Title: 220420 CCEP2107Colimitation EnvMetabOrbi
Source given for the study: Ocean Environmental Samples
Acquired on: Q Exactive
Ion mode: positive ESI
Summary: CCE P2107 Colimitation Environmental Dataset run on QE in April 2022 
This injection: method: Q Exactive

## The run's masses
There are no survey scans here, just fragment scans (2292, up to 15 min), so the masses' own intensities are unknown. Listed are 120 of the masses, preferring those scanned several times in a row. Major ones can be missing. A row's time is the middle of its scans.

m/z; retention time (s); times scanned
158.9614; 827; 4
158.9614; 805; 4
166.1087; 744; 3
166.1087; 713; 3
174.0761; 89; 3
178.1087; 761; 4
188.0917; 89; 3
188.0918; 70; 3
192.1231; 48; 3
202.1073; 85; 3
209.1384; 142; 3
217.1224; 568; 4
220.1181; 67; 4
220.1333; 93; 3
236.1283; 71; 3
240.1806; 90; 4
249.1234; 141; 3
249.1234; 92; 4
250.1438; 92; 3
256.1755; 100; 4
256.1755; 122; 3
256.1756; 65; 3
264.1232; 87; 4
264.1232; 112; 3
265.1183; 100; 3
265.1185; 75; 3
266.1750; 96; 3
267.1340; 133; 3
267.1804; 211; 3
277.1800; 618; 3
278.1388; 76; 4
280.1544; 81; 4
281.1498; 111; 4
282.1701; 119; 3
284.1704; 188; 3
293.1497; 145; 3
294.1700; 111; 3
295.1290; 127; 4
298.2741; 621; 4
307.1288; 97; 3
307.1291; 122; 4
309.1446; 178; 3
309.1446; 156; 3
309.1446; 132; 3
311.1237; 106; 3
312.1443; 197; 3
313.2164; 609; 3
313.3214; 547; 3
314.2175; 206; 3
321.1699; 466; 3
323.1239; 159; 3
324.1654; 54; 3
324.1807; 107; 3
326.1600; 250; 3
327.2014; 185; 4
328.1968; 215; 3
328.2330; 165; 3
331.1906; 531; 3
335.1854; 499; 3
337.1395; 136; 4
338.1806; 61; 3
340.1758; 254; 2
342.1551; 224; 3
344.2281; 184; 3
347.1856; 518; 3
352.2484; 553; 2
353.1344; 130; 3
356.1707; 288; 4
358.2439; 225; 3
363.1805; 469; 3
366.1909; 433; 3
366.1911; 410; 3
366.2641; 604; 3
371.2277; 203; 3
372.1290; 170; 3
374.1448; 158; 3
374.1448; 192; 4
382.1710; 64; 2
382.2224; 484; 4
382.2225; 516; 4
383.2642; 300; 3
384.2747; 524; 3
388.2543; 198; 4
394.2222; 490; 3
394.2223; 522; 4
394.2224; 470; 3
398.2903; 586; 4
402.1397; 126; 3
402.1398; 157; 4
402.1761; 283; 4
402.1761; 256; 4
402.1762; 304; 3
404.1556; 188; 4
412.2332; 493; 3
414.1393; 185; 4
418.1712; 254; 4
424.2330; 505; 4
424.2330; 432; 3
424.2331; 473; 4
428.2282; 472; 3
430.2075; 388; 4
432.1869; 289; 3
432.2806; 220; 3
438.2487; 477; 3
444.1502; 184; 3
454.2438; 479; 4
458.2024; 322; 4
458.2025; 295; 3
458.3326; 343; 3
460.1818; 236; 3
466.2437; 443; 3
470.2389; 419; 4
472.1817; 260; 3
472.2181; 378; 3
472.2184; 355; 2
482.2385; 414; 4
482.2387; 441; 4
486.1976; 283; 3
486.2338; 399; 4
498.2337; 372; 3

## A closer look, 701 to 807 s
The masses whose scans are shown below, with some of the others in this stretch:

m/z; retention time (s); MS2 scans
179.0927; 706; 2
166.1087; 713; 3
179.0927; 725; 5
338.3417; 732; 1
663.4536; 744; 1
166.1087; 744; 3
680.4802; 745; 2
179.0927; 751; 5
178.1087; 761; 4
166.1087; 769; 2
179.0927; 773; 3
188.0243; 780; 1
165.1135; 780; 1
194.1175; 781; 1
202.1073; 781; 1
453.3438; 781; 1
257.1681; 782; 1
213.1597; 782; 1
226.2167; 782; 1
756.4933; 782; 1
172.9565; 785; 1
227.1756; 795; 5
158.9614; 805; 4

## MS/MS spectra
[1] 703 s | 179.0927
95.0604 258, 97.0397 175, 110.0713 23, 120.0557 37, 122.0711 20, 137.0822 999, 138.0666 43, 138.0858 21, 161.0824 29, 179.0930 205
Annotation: Ion formula C8H11N4O+; adduct and structure open. Estimated probability 0.96.
Peaks:
  95.0604 C5H7N2+ (C3H4N2O lost)
  97.0397 C4H5N2O+ (C4H6N2 lost)
  137.0822 C6H9N4+ (C2H2O lost)
  138.0666 C6H8N3O+ (C2H3N lost)
  179.0930 C8H11N4O+ precursor

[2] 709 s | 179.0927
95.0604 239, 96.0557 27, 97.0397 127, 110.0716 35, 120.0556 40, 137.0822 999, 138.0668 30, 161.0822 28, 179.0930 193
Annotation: Ion formula C8H11N4O+; adduct and structure open. Estimated probability 1.00.
Peaks:
  95.0604 C5H7N2+ (C3H4N2O lost)
  97.0397 C4H5N2O+ (C4H6N2 lost)
  137.0822 C6H9N4+ (C2H2O lost)
  179.0930 C8H11N4O+ precursor

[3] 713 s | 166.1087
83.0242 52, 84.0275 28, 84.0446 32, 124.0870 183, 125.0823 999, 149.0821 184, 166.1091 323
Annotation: Ion formula C7H12N5+; adduct and structure open. Estimated probability 1.00.
Peaks:
  124.0870 C6H10N3+ (CH2N2 lost)
  125.0823 C5H9N4+ (C2H3N lost)
  149.0821 C7H9N4+ (NH3 lost)
  166.1091 C7H12N5+ precursor

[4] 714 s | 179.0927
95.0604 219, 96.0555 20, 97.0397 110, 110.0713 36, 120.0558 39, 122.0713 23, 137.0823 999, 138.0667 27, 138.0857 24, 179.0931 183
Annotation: Ion formula C8H11N4O+; adduct and structure open. Estimated probability 0.96.
Peaks:
  95.0604 C5H7N2+ (C3H4N2O lost)
  97.0397 C4H5N2O+ (C4H6N2 lost)
  137.0823 C6H9N4+ (C2H2O lost)
  179.0931 C8H11N4O+ precursor

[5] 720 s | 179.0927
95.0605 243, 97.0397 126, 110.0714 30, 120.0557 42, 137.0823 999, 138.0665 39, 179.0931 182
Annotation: Ion formula C8H11N4O+; adduct and structure open. Estimated probability 1.00.
Peaks:
  95.0605 C5H7N2+ (C3H4N2O lost)
  97.0397 C4H5N2O+ (C4H6N2 lost)
  120.0557 C6H6N3+ (C2H5NO lost)
  137.0823 C6H9N4+ (C2H2O lost)
  179.0931 C8H11N4O+ precursor

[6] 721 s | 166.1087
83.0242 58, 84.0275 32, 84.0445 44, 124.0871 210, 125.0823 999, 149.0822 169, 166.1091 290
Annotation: Ion formula C7H12N5+; adduct and structure open. Estimated probability 1.00.
Peaks:
  124.0871 C6H10N3+ (CH2N2 lost)
  125.0823 C5H9N4+ (C2H3N lost)
  149.0822 C7H9N4+ (NH3 lost)
  166.1091 C7H12N5+ precursor

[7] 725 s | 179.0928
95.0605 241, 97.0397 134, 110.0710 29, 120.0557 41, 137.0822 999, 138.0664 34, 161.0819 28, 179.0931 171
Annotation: Ion formula C8H11N4O+; adduct and structure open. Estimated probability 1.00.
Peaks:
  95.0605 C5H7N2+ (C3H4N2O lost)
  97.0397 C4H5N2O+ (C4H6N2 lost)
  120.0557 C6H6N3+ (C2H5NO lost)
  137.0822 C6H9N4+ (C2H2O lost)
  179.0931 C8H11N4O+ precursor

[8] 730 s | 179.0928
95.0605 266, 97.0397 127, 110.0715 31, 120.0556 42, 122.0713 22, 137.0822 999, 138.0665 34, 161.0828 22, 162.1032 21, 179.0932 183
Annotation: Ion formula C8H11N4O+; adduct and structure open. Estimated probability 0.96.
Peaks:
  95.0605 C5H7N2+ (C3H4N2O lost)
  97.0397 C4H5N2O+ (C4H6N2 lost)
  120.0556 C6H6N3+ (C2H5NO lost)
  137.0822 C6H9N4+ (C2H2O lost)
  179.0932 C8H11N4O+ precursor

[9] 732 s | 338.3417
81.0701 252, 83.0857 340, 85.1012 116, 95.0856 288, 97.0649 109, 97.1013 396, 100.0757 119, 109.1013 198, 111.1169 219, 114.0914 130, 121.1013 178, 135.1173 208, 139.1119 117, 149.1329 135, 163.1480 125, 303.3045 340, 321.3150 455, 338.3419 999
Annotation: Ion C22H44NO+, likely [M+H]+ of C22H43NO; structure open. Estimated probability 0.96. Likely class: Fatty Acyls.
Peaks:
  81.0701 C6H9+
  83.0857 C6H11+
  85.1012 C6H13+
  95.0856 C7H11+
  97.0649 C6H9O+
  97.1013 C7H13+
  100.0757 C5H10NO+
  109.1013 C8H13+
  111.1169 C8H15+
  114.0914 C6H12NO+
  121.1013 C9H13+
  135.1173 C10H15+
  139.1119 C9H15O+
  149.1329 C11H17+
  163.1480 C12H19+
  303.3045 C22H39+ (H2O + NH3 lost)
  321.3150 C22H41O+ (NH3 lost)
  338.3419 C22H44NO+ precursor

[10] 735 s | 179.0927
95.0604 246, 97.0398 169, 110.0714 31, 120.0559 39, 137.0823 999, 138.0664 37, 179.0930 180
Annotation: Ion formula C8H11N4O+; adduct and structure open. Estimated probability 1.00.
Peaks:
  95.0604 C5H7N2+ (C3H4N2O lost)
  97.0398 C4H5N2O+ (C4H6N2 lost)
  137.0823 C6H9N4+ (C2H2O lost)
  179.0930 C8H11N4O+ precursor

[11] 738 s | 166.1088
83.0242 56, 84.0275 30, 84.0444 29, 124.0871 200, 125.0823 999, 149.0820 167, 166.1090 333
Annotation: Ion formula C7H12N5+; adduct and structure open. Estimated probability 1.00.
Peaks:
  124.0871 C6H10N3+ (CH2N2 lost)
  125.0823 C5H9N4+ (C2H3N lost)
  149.0820 C7H9N4+ (NH3 lost)
  166.1090 C7H12N5+ precursor

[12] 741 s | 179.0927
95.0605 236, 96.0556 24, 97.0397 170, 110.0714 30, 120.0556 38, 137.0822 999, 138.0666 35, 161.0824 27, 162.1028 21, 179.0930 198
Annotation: Ion formula C8H11N4O+; adduct and structure open. Estimated probability 0.96.
Peaks:
  95.0605 C5H7N2+ (C3H4N2O lost)
  97.0397 C4H5N2O+ (C4H6N2 lost)
  137.0822 C6H9N4+ (C2H2O lost)
  179.0930 C8H11N4O+ precursor

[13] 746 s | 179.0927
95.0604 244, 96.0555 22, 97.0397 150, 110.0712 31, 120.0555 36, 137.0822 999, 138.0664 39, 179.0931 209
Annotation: Ion formula C8H11N4O+; adduct and structure open. Estimated probability 0.96.
Peaks:
  95.0604 C5H7N2+ (C3H4N2O lost)
  97.0397 C4H5N2O+ (C4H6N2 lost)
  137.0822 C6H9N4+ (C2H2O lost)
  179.0931 C8H11N4O+ precursor

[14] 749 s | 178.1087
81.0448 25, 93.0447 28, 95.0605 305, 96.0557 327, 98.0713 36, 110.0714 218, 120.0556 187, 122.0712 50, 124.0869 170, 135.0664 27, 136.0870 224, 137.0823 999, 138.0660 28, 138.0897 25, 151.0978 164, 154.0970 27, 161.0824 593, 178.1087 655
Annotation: Ion formula C8H12N5+; adduct and structure open. Estimated probability 1.00.
Peaks:
  95.0605 C5H7N2+ (C3H5N3 lost)
  96.0557 C4H6N3+ (C4H6N2 lost)
  110.0714 C5H8N3+ (C3H4N2 lost)
  120.0556 C6H6N3+ (C2H6N2 lost)
  122.0712 C6H8N3+ (C2H4N2 lost)
  124.0869 C6H10N3+ (C2H2N2 lost)
  136.0870 C7H10N3+ (CH2N2 lost)
  137.0823 C6H9N4+ (C2H3N lost)
  151.0978 C7H11N4+ (HCN lost)
  161.0824 C8H9N4+ (NH3 lost)
  178.1087 C8H12N5+ precursor

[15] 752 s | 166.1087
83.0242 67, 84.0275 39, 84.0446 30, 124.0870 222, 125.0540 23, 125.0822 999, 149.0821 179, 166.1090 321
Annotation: Ion formula C7H12N5+; adduct and structure open. Estimated probability 1.00.
Peaks:
  124.0870 C6H10N3+ (CH2N2 lost)
  125.0822 C5H9N4+ (C2H3N lost)
  149.0821 C7H9N4+ (NH3 lost)
  166.1090 C7H12N5+ precursor

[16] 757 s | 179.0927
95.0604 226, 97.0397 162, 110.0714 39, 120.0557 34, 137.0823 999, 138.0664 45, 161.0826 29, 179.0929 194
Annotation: Ion formula C8H11N4O+; adduct and structure open. Estimated probability 0.96.
Peaks:
  95.0604 C5H7N2+ (C3H4N2O lost)
  97.0397 C4H5N2O+ (C4H6N2 lost)
  137.0823 C6H9N4+ (C2H2O lost)
  138.0664 C6H8N3O+ (C2H3N lost)
  179.0929 C8H11N4O+ precursor

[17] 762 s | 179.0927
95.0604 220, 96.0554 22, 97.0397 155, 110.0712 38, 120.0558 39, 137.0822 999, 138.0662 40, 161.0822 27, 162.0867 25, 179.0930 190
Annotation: Ion formula C8H11N4O+; adduct and structure open. Estimated probability 1.00.
Peaks:
  95.0604 C5H7N2+ (C3H4N2O lost)
  97.0397 C4H5N2O+ (C4H6N2 lost)
  137.0822 C6H9N4+ (C2H2O lost)
  138.0662 C6H8N3O+ (C2H3N lost)
  179.0930 C8H11N4O+ precursor

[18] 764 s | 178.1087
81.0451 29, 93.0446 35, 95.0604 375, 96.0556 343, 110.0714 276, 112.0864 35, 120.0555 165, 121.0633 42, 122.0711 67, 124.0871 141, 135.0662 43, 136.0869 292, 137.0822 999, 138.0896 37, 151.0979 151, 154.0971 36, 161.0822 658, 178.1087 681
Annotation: Ion formula C8H12N5+; adduct and structure open. Estimated probability 1.00.
Peaks:
  95.0604 C5H7N2+ (C3H5N3 lost)
  96.0556 C4H6N3+ (C4H6N2 lost)
  110.0714 C5H8N3+ (C3H4N2 lost)
  120.0555 C6H6N3+ (C2H6N2 lost)
  122.0711 C6H8N3+ (C2H4N2 lost)
  124.0871 C6H10N3+ (C2H2N2 lost)
  135.0662 C6H7N4+ (C2H5N lost)
  136.0869 C7H10N3+ (CH2N2 lost)
  137.0822 C6H9N4+ (C2H3N lost)
  151.0979 C7H11N4+ (HCN lost)
  161.0822 C8H9N4+ (NH3 lost)
  178.1087 C8H12N5+ precursor

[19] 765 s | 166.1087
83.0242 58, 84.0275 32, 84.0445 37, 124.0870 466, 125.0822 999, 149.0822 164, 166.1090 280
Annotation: Ion formula C7H12N5+; adduct and structure open. Estimated probability 1.00.
Peaks:
  124.0870 C6H10N3+ (CH2N2 lost)
  125.0822 C5H9N4+ (C2H3N lost)
  149.0822 C7H9N4+ (NH3 lost)
  166.1090 C7H12N5+ precursor

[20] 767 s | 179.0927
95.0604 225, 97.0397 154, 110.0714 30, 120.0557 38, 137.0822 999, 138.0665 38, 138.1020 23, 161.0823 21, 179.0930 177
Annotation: Ion formula C8H11N4O+; adduct and structure open. Estimated probability 0.96.
Peaks:
  95.0604 C5H7N2+ (C3H4N2O lost)
  97.0397 C4H5N2O+ (C4H6N2 lost)
  137.0822 C6H9N4+ (C2H2O lost)
  179.0930 C8H11N4O+ precursor

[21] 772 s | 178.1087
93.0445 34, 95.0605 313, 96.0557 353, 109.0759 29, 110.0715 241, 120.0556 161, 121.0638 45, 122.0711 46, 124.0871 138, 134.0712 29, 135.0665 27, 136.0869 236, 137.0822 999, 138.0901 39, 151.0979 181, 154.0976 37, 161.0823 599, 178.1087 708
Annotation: Ion formula C8H12N5+; adduct and structure open. Estimated probability 1.00.
Peaks:
  95.0605 C5H7N2+ (C3H5N3 lost)
  96.0557 C4H6N3+ (C4H6N2 lost)
  110.0715 C5H8N3+ (C3H4N2 lost)
  120.0556 C6H6N3+ (C2H6N2 lost)
  122.0711 C6H8N3+ (C2H4N2 lost)
  124.0871 C6H10N3+ (C2H2N2 lost)
  136.0869 C7H10N3+ (CH2N2 lost)
  137.0822 C6H9N4+ (C2H3N lost)
  151.0979 C7H11N4+ (HCN lost)
  161.0823 C8H9N4+ (NH3 lost)
  178.1087 C8H12N5+ precursor

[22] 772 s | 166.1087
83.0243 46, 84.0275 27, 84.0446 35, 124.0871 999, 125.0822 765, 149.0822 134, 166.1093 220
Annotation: Ion formula C7H12N5+; adduct and structure open. Estimated probability 1.00.
Peaks:
  124.0871 C6H10N3+ (CH2N2 lost)
  125.0822 C5H9N4+ (C2H3N lost)
  149.0822 C7H9N4+ (NH3 lost)
  166.1093 C7H12N5+ precursor

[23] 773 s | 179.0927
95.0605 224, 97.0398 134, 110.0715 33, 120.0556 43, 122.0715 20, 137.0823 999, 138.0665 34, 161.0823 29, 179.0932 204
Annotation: Ion formula C8H11N4O+; adduct and structure open. Estimated probability 1.00.
Peaks:
  95.0605 C5H7N2+ (C3H4N2O lost)
  97.0398 C4H5N2O+ (C4H6N2 lost)
  120.0556 C6H6N3+ (C2H5NO lost)
  137.0823 C6H9N4+ (C2H2O lost)
  179.0932 C8H11N4O+ precursor

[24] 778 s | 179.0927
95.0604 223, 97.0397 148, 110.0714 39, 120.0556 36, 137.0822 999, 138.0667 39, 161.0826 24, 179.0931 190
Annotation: Ion formula C8H11N4O+; adduct and structure open. Estimated probability 0.96.
Peaks:
  95.0604 C5H7N2+ (C3H4N2O lost)
  97.0397 C4H5N2O+ (C4H6N2 lost)
  137.0822 C6H9N4+ (C2H2O lost)
  179.0931 C8H11N4O+ precursor

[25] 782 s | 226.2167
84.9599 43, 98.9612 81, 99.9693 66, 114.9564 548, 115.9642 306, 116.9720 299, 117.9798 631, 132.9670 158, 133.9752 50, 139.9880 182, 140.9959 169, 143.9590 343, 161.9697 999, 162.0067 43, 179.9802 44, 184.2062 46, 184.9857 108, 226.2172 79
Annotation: Tentative composition C14H28NO+. The call may need more than this one scan. Much of the strong signal is not assigned to this ion.

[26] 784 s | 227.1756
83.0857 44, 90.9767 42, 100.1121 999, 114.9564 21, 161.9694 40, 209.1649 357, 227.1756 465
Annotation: Ion formula C12H23N2O2+; adduct and structure open. Estimated probability 1.00.
Peaks:
  83.0857 C6H11+
  100.1121 C6H14N+
  209.1649 C12H21N2O+ (H2O lost)
  227.1756 C12H23N2O2+ precursor

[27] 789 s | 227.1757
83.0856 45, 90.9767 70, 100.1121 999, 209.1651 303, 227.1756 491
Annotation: Ion formula C12H23N2O2+; adduct and structure open. Estimated probability 1.00.
Peaks:
  83.0856 C6H11+
  100.1121 C6H14N+
  209.1651 C12H21N2O+ (H2O lost)
  227.1756 C12H23N2O2+ precursor

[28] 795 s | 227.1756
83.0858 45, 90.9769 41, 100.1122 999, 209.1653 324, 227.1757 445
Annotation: Ion formula C12H23N2O2+; adduct and structure open. Estimated probability 1.00.
Peaks:
  83.0858 C6H11+
  100.1122 C6H14N+
  209.1653 C12H21N2O+ (H2O lost)
  227.1757 C12H23N2O2+ precursor

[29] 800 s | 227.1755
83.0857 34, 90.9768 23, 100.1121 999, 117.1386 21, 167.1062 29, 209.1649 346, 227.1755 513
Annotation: Ion formula C12H23N2O2+; adduct and structure open. Estimated probability 1.00.
Peaks:
  100.1121 C6H14N+
  209.1649 C12H21N2O+ (H2O lost)
  227.1755 C12H23N2O2+ precursor

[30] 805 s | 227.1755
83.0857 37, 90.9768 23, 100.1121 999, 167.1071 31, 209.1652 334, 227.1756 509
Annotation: Ion formula C12H23N2O2+; adduct and structure open. Estimated probability 1.00.
Peaks:
  100.1121 C6H14N+
  209.1652 C12H21N2O+ (H2O lost)
  227.1756 C12H23N2O2+ precursor

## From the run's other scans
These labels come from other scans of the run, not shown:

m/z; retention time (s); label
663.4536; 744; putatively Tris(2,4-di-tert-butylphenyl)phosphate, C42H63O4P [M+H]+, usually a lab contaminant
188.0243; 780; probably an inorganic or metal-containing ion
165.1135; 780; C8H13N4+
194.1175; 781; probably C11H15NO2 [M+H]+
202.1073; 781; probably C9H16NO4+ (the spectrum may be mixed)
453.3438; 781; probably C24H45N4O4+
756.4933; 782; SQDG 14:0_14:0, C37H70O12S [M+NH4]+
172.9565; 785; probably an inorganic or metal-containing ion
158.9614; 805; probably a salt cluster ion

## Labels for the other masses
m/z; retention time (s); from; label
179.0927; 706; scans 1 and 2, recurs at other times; C8H11N4O+ (perhaps background, or a peak's tail)
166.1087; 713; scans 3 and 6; C7H12N5+
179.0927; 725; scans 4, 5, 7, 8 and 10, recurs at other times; C8H11N4O+ (perhaps background, or a peak's tail)
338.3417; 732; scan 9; probably C22H43NO [M+H]+
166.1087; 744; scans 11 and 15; C7H12N5+
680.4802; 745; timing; probably [M+NH4]+ of the molecule that gives 663.4536 (putatively Tris(2,4-di-tert-butylphenyl)phosphate), usually a lab contaminant
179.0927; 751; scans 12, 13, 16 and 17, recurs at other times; C8H11N4O+ (perhaps background, or a peak's tail)
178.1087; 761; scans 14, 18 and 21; C8H12N5+
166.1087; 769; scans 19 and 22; C7H12N5+
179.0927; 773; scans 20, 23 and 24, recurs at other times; C8H11N4O+ (perhaps background, or a peak's tail)
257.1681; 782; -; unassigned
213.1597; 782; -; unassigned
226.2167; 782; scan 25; tentatively C14H28NO+ (the spectrum may be mixed)
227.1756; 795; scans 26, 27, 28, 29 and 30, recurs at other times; C12H23N2O2+ (perhaps background, or a peak's tail)

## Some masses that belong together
- At 744 s, 2 masses probably come from one molecule, putatively Tris(2,4-di-tert-butylphenyl)phosphate (C42H63O4P), usually a lab contaminant: 663.4536 [M+H]+ and 680.4802 [M+NH4]+.